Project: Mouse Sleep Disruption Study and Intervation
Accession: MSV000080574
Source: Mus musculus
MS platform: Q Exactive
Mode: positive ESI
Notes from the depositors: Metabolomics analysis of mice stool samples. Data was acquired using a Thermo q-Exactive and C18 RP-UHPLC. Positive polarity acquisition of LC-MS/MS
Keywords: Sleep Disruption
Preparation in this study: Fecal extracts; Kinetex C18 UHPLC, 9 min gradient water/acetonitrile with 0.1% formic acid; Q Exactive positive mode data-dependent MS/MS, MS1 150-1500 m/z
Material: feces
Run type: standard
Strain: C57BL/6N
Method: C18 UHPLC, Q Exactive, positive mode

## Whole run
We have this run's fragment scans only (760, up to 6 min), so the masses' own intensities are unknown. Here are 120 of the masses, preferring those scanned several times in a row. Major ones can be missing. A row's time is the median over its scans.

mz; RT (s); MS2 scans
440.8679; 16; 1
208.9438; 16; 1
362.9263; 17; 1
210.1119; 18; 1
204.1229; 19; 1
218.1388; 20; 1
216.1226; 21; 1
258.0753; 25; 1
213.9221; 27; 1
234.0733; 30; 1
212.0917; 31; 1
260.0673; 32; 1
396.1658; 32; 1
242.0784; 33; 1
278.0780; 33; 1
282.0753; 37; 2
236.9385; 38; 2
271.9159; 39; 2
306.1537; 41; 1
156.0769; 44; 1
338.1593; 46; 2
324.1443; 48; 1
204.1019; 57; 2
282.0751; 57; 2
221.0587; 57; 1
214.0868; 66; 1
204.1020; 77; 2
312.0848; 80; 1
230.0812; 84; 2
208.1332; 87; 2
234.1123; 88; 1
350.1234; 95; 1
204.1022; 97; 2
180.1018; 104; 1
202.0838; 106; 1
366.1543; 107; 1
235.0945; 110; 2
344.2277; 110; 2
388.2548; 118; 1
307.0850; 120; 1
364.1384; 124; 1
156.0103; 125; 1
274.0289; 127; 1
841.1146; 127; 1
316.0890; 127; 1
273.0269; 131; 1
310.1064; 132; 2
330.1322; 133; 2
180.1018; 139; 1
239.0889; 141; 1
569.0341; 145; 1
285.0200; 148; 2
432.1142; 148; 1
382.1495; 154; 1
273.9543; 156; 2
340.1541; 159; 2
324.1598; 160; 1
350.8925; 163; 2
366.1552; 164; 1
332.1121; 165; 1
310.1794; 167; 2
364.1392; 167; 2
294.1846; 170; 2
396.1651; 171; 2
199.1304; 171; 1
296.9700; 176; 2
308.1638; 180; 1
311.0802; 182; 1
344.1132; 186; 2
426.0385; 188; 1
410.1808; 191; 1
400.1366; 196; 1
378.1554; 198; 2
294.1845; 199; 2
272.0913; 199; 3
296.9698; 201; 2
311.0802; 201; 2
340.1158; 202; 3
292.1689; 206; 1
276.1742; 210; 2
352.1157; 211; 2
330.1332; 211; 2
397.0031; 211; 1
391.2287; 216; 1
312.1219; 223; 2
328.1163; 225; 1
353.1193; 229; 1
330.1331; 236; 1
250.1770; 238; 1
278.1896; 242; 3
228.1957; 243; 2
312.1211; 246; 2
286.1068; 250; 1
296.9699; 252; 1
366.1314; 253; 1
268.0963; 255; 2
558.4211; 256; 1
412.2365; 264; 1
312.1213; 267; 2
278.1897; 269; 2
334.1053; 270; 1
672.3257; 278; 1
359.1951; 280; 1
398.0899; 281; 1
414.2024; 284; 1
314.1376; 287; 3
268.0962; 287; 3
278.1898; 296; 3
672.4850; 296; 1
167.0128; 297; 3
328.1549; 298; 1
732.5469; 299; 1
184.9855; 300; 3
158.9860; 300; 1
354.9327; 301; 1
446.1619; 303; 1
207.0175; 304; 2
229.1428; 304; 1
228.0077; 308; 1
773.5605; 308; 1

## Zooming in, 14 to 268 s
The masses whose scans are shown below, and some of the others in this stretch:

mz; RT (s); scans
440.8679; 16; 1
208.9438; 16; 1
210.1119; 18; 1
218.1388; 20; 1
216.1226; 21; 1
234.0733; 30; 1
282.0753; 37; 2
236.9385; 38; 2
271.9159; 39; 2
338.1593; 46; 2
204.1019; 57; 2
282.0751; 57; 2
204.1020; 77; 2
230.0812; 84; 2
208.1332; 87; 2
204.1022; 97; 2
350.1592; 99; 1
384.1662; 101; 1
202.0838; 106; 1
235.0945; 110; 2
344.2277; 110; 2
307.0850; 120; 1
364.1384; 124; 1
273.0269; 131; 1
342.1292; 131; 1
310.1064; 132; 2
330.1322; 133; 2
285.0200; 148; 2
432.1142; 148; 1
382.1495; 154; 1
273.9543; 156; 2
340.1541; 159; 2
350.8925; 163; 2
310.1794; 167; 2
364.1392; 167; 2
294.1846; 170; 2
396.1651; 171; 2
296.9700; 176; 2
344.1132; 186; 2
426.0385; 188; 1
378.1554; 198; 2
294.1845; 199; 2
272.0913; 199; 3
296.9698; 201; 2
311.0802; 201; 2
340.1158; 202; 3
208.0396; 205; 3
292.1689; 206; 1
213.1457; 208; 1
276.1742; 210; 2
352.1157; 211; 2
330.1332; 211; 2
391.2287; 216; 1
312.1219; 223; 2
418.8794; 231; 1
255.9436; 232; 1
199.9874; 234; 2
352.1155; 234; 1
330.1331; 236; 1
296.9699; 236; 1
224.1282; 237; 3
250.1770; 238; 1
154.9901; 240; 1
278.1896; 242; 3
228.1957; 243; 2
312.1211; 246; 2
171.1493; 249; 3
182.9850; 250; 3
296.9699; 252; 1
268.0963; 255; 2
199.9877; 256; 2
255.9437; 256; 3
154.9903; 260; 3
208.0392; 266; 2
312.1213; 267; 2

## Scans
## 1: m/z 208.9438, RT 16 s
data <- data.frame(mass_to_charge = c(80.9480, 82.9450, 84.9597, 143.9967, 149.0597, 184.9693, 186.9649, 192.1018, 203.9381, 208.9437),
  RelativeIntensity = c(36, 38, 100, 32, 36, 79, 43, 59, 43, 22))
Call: Likely inorganic or metal-containing ion.

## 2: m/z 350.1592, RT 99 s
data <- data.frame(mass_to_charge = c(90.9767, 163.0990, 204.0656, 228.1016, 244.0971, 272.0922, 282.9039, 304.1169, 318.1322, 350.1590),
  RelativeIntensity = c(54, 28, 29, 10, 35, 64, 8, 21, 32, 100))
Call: Likely formula C18H23NO6 ([M+H]+, ion C18H24NO6+).
Structure candidates for C18H23NO6 [M+H]+, most likely first:
- 29% CCOC(=O)C1(C#N)C(c2ccccc2)C(OC)(OC)C1(OC)OC
- 71% other
Assigned peaks:
- 163.0990 C10H13NO+•
- 204.0656 C11H10NO3+
- 228.1016 C14H14NO2+
- 244.0971 C14H14NO3+
- 272.0922 C15H14NO4+
- 304.1169 C16H18NO5+
- 318.1322 C17H20NO5+
- 350.1590 C18H24NO6+ precursor

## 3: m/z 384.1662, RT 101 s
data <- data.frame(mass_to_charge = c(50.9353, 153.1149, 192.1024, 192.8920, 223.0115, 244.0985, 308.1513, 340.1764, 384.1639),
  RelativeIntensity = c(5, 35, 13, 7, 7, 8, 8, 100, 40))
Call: Neutral losses: CO2 to 340.1764. Ranked ion formulas (unconfirmed): C19H30NO3S2+, score 0.42; C18H26NO8+, score 0.26. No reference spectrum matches.

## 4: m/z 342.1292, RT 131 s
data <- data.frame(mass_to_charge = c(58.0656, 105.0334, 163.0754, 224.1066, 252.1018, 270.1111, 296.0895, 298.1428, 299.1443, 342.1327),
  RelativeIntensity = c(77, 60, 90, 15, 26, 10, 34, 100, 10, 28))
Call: Likely formula C17H21NO5 ([M+Na]+, ion C17H21NNaO5+). This ion alone may not settle the call.
Assigned peaks:
- 58.0656 C3H8N+
- 105.0334 C7H5O+
- 163.0754 C10H11O2+
- 224.1066 C15H14NO+
- 252.1018 C16H14NO2+
- 296.0895 C15H15NNaO4+
- 298.1428 C16H21NNaO3+
- 342.1327 C17H21NNaO5+ precursor

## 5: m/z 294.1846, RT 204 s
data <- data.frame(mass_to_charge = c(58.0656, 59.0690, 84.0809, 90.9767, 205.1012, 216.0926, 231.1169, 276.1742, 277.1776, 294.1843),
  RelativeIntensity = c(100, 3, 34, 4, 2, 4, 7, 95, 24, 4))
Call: Tentatively E-10-Hydroxyamitriptyline, CN(C)CCC=C1c2ccccc2CC(O)c2ccccc21 (C20H23NO, [M+H]+). Class: Dibenzocycloheptenes.
Structure candidates for C20H23NO [M+H]+, most likely first:
- 70% E-10-Hydroxyamitriptyline, CN(C)CCC=C1c2ccccc2CC(O)c2ccccc21
- 7% CN(C)CCCC1(O)c2ccccc2C=Cc2ccccc21
- 23% other
Assigned peaks:
- 58.0656 C3H8N+
- 84.0809 C5H10N+
- 231.1169 C18H15+
- 276.1742 C20H22N+
- 294.1843 C20H24NO+ precursor

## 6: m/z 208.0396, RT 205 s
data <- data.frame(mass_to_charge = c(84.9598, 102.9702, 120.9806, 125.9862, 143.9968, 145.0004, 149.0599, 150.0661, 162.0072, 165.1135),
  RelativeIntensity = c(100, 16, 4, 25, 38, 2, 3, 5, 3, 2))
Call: Reads as calcium adduct ion (CaC7H10N3O2+).

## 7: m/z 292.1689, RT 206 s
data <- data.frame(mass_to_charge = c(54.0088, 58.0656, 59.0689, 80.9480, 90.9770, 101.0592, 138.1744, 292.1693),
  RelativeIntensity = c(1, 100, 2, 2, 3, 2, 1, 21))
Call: Likely formula C20H21NO ([M+H]+, ion C20H22NO+). This scan alone may not settle the call.
Structure candidates for C20H21NO [M+H]+, most likely first:
- 23% Cotriptyline, CN(C)CC(=O)C=C1c2ccccc2CCc2ccccc21
- 77% other
Assigned peaks:
- 58.0656 C3H8N+
- 292.1693 C20H22NO+ precursor

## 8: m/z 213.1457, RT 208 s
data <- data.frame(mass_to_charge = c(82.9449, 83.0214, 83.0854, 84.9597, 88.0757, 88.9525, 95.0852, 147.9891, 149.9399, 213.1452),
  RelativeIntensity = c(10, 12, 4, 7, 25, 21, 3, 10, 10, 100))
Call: Tentative composition C10H22NaO3+. This scan alone may not settle the call.

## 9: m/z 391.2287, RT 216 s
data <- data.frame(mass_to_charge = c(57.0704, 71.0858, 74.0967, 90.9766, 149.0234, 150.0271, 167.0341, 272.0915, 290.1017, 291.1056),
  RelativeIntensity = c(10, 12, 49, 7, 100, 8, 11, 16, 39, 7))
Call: No formula scored well. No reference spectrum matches.

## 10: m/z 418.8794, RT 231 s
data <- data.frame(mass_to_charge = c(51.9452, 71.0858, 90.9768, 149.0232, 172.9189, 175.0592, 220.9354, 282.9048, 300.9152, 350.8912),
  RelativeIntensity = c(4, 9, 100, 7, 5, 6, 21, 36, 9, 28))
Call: Likely inorganic or metal-containing ion.

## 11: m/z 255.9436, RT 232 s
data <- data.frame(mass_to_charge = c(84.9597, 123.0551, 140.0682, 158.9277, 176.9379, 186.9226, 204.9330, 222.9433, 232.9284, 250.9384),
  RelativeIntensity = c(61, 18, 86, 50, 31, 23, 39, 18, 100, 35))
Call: Likely inorganic or metal-containing ion.

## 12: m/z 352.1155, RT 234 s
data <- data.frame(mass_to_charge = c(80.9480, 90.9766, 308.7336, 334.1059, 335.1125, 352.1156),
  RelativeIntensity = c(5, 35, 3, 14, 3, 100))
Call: The ion is C18H19NNaO5+. This ion alone may not settle the call.

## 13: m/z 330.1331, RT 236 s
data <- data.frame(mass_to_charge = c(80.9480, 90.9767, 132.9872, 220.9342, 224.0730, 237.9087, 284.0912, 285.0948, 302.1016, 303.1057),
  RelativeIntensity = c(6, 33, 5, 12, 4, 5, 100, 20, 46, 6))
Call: Likely formula C18H19NO5 ([M+H]+, ion C18H20NO5+). This scan alone may not settle the call.
Assigned peaks:
- 284.0912 C16H14NO4+
- 302.1016 C16H16NO5+

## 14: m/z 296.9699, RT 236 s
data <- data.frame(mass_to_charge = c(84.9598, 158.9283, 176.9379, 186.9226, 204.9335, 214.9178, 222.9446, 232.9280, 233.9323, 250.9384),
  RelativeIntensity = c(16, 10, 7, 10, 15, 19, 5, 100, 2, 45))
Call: Likely inorganic or metal-containing ion.

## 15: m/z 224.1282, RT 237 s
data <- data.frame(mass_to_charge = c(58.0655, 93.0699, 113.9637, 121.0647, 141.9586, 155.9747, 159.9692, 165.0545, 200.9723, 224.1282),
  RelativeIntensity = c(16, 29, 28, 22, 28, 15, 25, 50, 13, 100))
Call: The ion is C12H18NO3+.

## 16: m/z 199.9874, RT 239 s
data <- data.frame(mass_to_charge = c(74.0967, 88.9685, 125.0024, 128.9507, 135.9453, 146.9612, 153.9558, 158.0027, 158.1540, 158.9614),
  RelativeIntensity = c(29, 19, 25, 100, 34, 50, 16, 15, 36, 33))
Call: Likely inorganic or metal-containing ion.

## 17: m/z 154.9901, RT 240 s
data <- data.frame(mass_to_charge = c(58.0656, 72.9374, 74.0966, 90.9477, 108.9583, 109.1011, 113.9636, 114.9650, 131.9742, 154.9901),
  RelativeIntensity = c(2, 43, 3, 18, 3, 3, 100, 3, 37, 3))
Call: Likely inorganic or metal-containing ion.

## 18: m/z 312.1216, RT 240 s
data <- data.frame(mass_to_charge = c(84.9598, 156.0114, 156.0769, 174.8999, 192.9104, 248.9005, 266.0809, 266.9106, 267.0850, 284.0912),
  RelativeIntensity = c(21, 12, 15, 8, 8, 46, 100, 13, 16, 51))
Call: Neutral losses: C2H4 to 284.0912, C2H6O to 266.0809. No formula scored well. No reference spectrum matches.

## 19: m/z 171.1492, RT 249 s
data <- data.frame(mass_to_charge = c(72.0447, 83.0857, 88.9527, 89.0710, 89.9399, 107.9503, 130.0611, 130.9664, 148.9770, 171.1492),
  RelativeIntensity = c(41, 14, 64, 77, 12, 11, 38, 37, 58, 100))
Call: Likely formula C9H18N2O ([M+H]+, ion C9H19N2O+).

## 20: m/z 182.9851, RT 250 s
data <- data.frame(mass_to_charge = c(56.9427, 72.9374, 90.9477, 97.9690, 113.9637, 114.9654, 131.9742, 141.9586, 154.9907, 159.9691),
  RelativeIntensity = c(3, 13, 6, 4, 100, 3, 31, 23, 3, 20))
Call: Likely inorganic or metal-containing ion.

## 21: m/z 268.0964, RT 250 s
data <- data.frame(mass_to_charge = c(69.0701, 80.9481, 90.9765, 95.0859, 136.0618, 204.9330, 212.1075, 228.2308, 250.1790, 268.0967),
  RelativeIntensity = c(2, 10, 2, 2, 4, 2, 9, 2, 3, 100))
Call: Tentative composition C16H14NO3+. This scan alone may not settle the call.

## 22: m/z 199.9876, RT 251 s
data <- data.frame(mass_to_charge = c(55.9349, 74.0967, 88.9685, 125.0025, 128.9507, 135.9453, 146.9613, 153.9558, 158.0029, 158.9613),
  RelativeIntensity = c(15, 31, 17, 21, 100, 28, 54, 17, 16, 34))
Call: Likely inorganic or metal-containing ion.

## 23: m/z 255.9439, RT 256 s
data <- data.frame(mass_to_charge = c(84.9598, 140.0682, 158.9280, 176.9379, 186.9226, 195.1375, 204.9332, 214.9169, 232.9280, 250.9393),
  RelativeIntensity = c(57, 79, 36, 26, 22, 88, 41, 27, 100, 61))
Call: Likely inorganic or metal-containing ion.

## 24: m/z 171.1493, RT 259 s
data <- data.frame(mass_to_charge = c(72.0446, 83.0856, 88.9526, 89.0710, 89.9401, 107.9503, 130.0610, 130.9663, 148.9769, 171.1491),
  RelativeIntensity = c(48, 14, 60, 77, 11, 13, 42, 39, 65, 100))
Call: Likely formula C9H18N2O ([M+H]+, ion C9H19N2O+).

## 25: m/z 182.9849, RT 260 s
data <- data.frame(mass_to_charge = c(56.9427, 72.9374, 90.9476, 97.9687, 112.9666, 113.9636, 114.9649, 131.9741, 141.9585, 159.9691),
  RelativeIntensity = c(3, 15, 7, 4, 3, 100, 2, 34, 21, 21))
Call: Likely inorganic or metal-containing ion.

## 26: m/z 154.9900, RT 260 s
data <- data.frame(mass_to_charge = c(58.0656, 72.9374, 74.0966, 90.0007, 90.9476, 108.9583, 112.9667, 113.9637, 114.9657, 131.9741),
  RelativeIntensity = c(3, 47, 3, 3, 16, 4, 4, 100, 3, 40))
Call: Likely inorganic or metal-containing ion.

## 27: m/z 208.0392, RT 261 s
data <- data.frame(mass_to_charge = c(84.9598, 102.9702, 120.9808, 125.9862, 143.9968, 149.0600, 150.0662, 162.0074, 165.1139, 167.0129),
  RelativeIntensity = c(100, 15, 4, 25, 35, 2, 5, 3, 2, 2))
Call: Reads as calcium adduct ion (CaC7H10N3O2+).

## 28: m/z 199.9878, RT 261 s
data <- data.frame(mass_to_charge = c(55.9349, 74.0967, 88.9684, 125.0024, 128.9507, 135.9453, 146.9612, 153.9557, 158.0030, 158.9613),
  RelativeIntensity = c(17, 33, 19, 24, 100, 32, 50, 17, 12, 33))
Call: Reads as iron adduct ion (FeC5H8N2O3+).

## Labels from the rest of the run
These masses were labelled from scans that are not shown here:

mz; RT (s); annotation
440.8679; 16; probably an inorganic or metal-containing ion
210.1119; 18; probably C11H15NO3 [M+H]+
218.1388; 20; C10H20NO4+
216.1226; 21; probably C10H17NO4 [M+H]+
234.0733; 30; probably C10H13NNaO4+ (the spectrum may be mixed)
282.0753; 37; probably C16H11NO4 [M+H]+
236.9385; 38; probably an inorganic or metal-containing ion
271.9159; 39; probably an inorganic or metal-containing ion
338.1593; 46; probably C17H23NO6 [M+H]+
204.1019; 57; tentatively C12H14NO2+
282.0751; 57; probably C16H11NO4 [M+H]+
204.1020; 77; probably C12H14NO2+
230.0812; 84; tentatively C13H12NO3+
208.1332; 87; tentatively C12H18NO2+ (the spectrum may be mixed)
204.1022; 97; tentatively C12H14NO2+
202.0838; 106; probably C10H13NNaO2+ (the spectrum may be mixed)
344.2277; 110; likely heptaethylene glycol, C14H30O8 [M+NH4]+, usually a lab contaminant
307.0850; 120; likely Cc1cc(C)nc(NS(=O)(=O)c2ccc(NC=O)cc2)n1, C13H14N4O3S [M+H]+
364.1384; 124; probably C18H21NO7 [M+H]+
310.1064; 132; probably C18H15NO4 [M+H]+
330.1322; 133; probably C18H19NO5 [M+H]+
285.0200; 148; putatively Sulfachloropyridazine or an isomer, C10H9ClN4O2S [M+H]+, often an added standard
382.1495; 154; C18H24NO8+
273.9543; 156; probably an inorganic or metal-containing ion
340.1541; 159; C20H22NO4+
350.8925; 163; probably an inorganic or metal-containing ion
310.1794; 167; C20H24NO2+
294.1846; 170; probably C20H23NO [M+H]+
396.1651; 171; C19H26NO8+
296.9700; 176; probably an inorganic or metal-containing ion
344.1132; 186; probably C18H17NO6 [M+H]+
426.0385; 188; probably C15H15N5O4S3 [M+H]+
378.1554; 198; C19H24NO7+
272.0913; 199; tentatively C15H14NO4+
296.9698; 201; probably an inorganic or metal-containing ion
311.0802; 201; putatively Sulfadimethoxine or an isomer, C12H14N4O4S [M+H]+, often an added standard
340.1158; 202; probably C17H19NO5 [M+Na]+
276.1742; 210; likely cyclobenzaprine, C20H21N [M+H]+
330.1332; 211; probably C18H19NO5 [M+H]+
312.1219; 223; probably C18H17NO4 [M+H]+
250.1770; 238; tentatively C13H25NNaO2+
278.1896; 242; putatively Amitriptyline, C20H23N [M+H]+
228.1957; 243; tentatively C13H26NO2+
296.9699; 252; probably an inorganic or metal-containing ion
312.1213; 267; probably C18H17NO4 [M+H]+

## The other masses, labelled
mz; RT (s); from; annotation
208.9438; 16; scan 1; probably an inorganic or metal-containing ion
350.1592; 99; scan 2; probably C18H23NO6 [M+H]+
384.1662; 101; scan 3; not assigned
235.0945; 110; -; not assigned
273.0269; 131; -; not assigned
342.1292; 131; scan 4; probably C17H21NO5 [M+Na]+
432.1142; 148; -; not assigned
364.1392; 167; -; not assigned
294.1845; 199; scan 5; tentatively E-10-Hydroxyamitriptyline, C20H23NO [M+H]+
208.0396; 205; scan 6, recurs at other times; probably a calcium adduct ion (perhaps background, or a peak's tail)
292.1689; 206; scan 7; probably C20H21NO [M+H]+
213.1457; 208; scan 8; tentatively C10H22NaO3+
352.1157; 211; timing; probably [M+Na]+ of the molecule that gives 330.1332 (C18H19NO5)
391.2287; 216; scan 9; not assigned
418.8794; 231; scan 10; probably an inorganic or metal-containing ion
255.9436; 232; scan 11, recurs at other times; probably an inorganic or metal-containing ion (perhaps background, or a peak's tail)
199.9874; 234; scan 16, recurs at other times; probably an inorganic or metal-containing ion (perhaps background, or a peak's tail)
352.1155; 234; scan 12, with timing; probably [M+Na]+ of the molecule that gives 330.1331 (C18H19NO5)
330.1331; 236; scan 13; probably C18H19NO5 [M+H]+
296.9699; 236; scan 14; probably an inorganic or metal-containing ion
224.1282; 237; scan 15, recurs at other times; probably C12H18NO3+ (perhaps background, or a peak's tail)
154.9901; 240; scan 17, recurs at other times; probably an inorganic or metal-containing ion (perhaps background, or a peak's tail)
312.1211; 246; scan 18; not assigned
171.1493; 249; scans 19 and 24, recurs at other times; probably C9H18N2O [M+H]+ (perhaps background, or a peak's tail)
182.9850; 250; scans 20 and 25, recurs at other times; probably an inorganic or metal-containing ion (perhaps background, or a peak's tail)
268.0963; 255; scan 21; tentatively C16H14NO3+
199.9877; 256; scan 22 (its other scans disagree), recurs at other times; probably an inorganic or metal-containing ion (perhaps background, or a peak's tail)
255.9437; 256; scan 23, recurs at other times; probably an inorganic or metal-containing ion (perhaps background, or a peak's tail)
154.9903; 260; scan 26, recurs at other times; probably an inorganic or metal-containing ion (perhaps background, or a peak's tail)
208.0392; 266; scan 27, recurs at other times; probably a calcium adduct ion (perhaps background, or a peak's tail)

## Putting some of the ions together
- At 211 s, 2 masses probably come from one molecule, C18H19NO5: 330.1332 [M+H]+ and 352.1157 [M+Na]+.
- At 236 s, 2 masses probably come from one molecule, C18H19NO5: 330.1331 [M+H]+ and 352.1155 [M+Na]+.